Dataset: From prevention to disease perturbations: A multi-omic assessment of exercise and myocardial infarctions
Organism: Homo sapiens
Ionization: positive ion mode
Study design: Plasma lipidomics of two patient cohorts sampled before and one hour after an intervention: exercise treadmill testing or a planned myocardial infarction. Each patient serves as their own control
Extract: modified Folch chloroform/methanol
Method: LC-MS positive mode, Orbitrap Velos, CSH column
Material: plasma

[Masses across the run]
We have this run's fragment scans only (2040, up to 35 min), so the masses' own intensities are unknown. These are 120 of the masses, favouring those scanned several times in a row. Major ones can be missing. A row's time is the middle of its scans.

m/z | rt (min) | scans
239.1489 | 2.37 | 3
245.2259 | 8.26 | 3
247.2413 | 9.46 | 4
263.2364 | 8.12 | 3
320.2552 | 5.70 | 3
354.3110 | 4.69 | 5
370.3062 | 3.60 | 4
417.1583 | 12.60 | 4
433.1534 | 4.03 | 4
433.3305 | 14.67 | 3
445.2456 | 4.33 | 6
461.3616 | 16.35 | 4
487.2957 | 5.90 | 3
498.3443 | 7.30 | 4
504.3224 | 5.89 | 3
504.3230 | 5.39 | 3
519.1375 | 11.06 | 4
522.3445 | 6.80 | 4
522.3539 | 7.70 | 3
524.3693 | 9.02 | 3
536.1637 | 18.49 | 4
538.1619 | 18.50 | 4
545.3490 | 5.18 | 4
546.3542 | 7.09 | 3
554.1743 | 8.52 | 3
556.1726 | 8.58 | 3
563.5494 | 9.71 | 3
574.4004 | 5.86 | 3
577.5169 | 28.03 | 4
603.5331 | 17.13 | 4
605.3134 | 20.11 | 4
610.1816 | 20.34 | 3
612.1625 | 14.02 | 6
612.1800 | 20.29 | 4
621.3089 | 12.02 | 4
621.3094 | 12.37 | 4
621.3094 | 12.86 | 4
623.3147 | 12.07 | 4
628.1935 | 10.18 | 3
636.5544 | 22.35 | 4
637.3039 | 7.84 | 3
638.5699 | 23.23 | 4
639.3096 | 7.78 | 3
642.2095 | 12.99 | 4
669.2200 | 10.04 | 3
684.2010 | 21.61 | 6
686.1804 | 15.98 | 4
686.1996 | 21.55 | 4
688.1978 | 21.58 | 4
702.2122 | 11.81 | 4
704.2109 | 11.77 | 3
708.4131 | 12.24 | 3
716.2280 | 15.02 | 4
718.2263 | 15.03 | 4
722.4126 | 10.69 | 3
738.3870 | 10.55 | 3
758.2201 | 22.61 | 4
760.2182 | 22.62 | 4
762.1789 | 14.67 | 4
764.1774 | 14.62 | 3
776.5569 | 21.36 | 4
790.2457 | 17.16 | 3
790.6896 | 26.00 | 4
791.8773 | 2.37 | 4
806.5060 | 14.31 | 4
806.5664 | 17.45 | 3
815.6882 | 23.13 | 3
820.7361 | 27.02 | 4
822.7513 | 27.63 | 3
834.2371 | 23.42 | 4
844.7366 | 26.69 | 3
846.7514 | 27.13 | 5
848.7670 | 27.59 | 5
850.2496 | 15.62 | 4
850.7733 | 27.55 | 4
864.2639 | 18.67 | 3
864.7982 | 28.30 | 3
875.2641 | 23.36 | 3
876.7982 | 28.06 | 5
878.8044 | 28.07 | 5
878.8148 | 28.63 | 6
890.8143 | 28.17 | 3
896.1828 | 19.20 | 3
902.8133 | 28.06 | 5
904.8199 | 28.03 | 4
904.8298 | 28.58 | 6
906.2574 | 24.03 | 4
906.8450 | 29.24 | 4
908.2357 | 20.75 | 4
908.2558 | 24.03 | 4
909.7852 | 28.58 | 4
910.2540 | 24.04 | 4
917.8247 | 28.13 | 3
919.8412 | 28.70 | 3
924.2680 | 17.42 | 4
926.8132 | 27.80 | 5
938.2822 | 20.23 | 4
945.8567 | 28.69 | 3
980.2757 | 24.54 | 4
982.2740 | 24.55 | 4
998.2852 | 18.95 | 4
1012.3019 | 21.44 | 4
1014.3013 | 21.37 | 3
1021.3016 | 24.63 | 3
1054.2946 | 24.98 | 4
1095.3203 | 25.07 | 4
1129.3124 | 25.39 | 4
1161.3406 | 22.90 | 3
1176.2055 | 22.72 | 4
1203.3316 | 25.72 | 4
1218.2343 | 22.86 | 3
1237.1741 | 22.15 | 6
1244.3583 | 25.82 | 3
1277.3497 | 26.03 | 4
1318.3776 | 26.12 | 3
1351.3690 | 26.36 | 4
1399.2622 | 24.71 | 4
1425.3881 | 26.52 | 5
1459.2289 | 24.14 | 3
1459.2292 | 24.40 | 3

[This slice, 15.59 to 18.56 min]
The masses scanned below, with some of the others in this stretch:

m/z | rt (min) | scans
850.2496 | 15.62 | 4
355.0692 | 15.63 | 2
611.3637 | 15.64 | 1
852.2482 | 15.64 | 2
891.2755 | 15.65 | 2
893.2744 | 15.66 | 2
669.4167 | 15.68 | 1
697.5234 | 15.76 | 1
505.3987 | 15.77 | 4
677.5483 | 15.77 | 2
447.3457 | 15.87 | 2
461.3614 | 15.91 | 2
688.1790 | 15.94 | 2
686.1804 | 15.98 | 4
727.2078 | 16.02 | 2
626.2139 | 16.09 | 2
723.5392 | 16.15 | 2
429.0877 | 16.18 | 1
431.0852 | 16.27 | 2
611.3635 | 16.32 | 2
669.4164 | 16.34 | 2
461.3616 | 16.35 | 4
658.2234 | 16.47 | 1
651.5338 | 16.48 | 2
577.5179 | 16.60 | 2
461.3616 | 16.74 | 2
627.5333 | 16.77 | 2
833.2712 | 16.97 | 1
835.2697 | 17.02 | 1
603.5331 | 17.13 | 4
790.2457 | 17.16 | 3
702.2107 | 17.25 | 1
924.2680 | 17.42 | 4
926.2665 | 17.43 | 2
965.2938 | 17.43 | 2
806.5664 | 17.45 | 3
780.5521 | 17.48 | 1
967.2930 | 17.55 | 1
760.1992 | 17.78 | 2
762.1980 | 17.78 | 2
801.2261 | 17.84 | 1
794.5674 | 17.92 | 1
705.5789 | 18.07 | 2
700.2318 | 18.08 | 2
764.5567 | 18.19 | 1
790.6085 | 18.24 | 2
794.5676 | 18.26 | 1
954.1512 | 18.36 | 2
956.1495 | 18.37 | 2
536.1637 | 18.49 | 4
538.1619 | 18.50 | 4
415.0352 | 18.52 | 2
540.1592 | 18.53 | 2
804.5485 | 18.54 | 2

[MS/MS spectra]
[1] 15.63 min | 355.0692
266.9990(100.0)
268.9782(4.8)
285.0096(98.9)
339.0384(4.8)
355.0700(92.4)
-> Reads as siloxane background ion. Estimated probability 0.95.

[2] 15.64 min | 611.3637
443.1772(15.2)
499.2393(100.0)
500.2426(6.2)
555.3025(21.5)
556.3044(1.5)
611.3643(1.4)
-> Tentative composition C40H52O3P+. Estimated probability 0.66. Class: Benzene and substituted derivatives.
Fragment ions: 443.1772 C28H28O3P+ loss of C12H24; 499.2393 C32H36O3P+ loss of C8H16; 555.3025 C36H44O3P+ loss of C4H8; 611.3643 C40H52O3P+ precursor
Ranked candidates for C40H51O3P [M+H]+: 10% CC(C)(C)c1ccc(OP(Oc2ccc(-c3ccccc3)cc2)Oc2ccc(C(C)(C)C)cc2C(C)(C)C)c(C(C)(C)C)c1 (in silico); 90% other

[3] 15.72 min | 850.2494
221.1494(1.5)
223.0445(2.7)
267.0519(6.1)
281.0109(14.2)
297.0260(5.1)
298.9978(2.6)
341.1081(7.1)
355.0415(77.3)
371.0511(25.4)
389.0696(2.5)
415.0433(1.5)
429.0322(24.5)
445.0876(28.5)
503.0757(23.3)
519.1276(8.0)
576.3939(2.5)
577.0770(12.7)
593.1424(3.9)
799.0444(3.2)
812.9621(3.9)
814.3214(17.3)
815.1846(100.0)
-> Reads as siloxane background ion. A better scan would help confirm this. Estimated probability 0.93.

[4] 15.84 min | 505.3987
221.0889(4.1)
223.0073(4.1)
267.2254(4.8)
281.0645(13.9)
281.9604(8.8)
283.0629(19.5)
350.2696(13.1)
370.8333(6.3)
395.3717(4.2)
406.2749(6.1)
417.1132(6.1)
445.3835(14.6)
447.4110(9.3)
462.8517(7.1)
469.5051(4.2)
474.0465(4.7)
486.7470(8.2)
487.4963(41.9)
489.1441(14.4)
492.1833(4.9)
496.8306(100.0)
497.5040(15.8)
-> Reads as siloxane background ion. A better scan would help confirm this. Estimated probability 0.93.

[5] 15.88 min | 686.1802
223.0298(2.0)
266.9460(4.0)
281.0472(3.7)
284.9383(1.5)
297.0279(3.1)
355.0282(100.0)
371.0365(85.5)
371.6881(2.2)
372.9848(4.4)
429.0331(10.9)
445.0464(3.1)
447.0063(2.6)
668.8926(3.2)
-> Reads as siloxane background ion. A better scan would help confirm this. Estimated probability 0.93.

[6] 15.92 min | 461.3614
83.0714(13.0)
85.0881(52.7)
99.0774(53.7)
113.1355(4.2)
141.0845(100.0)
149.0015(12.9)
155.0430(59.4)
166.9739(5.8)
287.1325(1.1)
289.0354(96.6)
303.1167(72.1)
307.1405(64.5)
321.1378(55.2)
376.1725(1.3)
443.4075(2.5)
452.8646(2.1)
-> The ion is C29H49O4+. A better scan would help confirm this. Much of the strong signal is not assigned to this ion.

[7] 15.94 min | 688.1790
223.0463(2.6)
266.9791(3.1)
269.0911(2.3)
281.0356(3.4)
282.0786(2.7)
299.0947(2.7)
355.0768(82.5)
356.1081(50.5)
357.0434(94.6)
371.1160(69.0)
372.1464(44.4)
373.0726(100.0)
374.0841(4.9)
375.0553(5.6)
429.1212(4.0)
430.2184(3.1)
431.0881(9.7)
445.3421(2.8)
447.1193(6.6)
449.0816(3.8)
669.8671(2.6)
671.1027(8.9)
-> Reads as siloxane background ion. A better scan would help confirm this. Estimated probability 0.93.

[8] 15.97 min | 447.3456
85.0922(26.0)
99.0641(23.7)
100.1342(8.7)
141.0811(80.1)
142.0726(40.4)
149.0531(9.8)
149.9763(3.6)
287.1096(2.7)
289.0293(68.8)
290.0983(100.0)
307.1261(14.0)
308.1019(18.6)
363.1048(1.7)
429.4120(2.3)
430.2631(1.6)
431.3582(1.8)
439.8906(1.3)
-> Tentative composition C28H47O4+. A better scan would help confirm this. Much of the strong signal is not assigned to this ion.

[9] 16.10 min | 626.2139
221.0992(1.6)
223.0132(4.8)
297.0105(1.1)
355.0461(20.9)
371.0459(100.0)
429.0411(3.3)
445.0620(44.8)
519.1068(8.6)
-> Reads as siloxane background ion. A better scan would help confirm this. Estimated probability 0.93.

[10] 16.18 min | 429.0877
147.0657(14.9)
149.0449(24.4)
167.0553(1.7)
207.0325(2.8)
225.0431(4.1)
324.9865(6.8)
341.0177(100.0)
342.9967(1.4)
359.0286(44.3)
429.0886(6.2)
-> Reads as siloxane background ion. Estimated probability 0.95.

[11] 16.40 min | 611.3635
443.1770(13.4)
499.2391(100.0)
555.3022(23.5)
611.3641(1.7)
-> Tentative composition C40H52O3P+. Estimated probability 0.66.
Fragment ions: 443.1770 C28H28O3P+ loss of C12H24; 499.2391 C32H36O3P+ loss of C8H16; 555.3022 C36H44O3P+ loss of C4H8; 611.3641 C40H52O3P+ precursor
Ranked candidates for C40H51O3P [M+H]+: 10% CC(C)(C)c1ccc(OP(Oc2ccc(-c3ccccc3)cc2)Oc2ccc(C(C)(C)C)cc2C(C)(C)C)c(C(C)(C)C)c1 (in silico); 90% other

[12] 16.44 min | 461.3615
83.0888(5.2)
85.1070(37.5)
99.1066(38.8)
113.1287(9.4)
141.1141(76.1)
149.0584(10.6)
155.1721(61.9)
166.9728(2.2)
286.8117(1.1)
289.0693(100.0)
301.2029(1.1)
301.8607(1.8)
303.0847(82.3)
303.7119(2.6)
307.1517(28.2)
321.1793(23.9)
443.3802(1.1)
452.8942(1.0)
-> The ion is C29H49O4+. A better scan would help confirm this. Much of the strong signal is not assigned to this ion.

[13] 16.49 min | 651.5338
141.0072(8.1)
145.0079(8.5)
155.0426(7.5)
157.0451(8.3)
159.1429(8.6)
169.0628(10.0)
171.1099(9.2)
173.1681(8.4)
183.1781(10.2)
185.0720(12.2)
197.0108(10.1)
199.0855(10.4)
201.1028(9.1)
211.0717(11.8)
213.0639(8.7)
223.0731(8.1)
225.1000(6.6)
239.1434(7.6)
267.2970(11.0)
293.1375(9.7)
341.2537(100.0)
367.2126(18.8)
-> The ion is C43H71O4+. A better scan would help confirm this. Much of the strong signal is not assigned to this ion.

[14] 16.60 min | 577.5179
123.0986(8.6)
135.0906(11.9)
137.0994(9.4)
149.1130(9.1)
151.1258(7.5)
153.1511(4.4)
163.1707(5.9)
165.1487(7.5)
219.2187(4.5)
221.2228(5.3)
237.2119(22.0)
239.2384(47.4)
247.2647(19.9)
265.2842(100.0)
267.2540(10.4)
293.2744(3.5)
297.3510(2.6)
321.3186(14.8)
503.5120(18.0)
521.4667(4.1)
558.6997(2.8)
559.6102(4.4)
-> The ion is C37H69O4+. A better scan would help confirm this.

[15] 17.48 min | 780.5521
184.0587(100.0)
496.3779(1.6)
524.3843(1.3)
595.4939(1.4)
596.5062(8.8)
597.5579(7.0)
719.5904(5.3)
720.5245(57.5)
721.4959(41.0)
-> Tentative composition C44H79NO8P+. A better scan would help confirm this.

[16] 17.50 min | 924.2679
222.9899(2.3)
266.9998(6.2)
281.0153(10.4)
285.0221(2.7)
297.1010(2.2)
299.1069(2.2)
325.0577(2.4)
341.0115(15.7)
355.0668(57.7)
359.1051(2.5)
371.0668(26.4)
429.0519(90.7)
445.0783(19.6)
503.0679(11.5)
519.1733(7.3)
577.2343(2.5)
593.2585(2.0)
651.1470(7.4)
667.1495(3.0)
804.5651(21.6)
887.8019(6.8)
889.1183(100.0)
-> Reads as siloxane background ion. A better scan would help confirm this. Estimated probability 0.93.

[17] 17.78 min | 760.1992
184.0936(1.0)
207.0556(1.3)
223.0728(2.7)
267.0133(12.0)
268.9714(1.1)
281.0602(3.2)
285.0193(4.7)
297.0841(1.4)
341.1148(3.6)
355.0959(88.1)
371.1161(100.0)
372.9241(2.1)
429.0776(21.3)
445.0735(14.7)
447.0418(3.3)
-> Reads as siloxane background ion. A better scan would help confirm this. Estimated probability 0.93.

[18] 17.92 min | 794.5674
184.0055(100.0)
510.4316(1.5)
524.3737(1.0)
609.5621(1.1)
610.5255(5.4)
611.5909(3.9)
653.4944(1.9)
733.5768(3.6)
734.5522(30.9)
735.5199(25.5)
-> Tentative composition C45H81NO8P+. A better scan would help confirm this.

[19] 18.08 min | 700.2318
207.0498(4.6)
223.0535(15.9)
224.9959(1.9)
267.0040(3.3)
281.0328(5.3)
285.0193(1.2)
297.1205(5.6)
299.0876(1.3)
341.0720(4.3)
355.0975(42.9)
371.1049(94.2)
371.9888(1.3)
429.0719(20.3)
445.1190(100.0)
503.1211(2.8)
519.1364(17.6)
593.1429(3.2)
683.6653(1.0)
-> Reads as siloxane background ion. A better scan would help confirm this. Estimated probability 0.93.

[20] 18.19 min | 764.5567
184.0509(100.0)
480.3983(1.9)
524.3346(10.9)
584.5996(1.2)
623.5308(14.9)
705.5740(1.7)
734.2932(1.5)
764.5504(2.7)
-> Tentative composition C44H79NO7P+. Estimated probability 0.54. Class: Glycerophospholipids.
Fragment ions: 184.0509 C12H8O2+•; 764.5504 C44H79NO7P+ precursor

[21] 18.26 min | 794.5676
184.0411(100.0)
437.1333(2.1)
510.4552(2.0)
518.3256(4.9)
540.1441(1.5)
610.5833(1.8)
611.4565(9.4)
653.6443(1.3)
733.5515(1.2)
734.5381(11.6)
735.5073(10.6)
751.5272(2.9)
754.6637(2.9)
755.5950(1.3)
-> Tentative composition C45H81NO8P+. A better scan would help confirm this.

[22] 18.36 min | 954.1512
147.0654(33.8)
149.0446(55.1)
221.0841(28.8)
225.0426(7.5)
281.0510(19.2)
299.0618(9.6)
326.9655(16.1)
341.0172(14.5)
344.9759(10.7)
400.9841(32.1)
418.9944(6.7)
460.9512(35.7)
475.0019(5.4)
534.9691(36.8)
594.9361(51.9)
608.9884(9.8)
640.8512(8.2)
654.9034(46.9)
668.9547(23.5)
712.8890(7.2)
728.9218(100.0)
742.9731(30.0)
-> Low-mass fragments fit 149.0446 C5H9O5+, 147.0654 C6H11O4+.

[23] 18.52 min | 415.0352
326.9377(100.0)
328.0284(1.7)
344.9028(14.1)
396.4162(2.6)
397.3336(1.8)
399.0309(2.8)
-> Reads as inorganic or metal-containing ion. Estimated probability 0.65.

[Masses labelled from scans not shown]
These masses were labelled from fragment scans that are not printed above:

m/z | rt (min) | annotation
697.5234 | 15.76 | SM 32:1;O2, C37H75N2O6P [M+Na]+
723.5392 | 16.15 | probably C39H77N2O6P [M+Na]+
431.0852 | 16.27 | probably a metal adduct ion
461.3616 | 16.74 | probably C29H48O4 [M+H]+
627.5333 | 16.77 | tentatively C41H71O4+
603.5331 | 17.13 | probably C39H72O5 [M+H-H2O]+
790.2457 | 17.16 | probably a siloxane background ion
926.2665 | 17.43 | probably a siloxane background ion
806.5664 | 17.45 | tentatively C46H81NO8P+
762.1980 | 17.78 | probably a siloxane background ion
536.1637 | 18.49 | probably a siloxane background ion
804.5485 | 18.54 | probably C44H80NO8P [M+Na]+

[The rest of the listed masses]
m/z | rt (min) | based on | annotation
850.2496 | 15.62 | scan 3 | probably a siloxane background ion
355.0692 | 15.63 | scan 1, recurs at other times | probably a siloxane background ion (perhaps background, or a peak's tail)
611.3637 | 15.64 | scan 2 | tentatively C40H52O3P+
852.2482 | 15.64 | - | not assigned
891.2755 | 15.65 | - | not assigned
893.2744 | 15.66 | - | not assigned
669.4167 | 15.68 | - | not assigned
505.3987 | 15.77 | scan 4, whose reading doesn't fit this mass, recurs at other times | not assigned (perhaps background, or a peak's tail)
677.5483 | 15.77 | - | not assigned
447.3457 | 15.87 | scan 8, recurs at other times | tentatively C28H47O4+ (the spectrum may be mixed) (perhaps background, or a peak's tail)
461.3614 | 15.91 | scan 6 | probably C29H49O4+ (the spectrum may be mixed)
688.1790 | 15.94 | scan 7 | probably a siloxane background ion
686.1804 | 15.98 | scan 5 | probably a siloxane background ion
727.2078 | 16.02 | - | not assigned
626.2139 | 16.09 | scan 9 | probably a siloxane background ion
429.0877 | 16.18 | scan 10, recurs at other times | probably a siloxane background ion (perhaps background, or a peak's tail)
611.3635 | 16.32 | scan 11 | tentatively C40H52O3P+
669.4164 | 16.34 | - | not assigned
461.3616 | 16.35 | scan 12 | probably C29H49O4+ (the spectrum may be mixed)
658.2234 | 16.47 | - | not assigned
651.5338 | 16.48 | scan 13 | probably C43H71O4+ (the spectrum may be mixed)
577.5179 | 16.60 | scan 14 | probably C37H69O4+
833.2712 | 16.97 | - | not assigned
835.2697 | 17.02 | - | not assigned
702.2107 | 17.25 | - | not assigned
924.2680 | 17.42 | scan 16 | probably a siloxane background ion
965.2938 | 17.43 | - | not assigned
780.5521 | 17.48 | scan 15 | tentatively C44H79NO8P+
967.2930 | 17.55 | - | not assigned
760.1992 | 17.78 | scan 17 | probably a siloxane background ion
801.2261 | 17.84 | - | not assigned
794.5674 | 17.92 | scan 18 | tentatively C45H81NO8P+
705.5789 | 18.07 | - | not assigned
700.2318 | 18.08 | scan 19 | probably a siloxane background ion
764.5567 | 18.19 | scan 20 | tentatively C44H79NO7P+
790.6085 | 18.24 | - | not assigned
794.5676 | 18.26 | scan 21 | tentatively C45H81NO8P+
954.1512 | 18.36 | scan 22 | not assigned
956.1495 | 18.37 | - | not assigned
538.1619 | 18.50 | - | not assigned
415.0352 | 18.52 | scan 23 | probably an inorganic or metal-containing ion
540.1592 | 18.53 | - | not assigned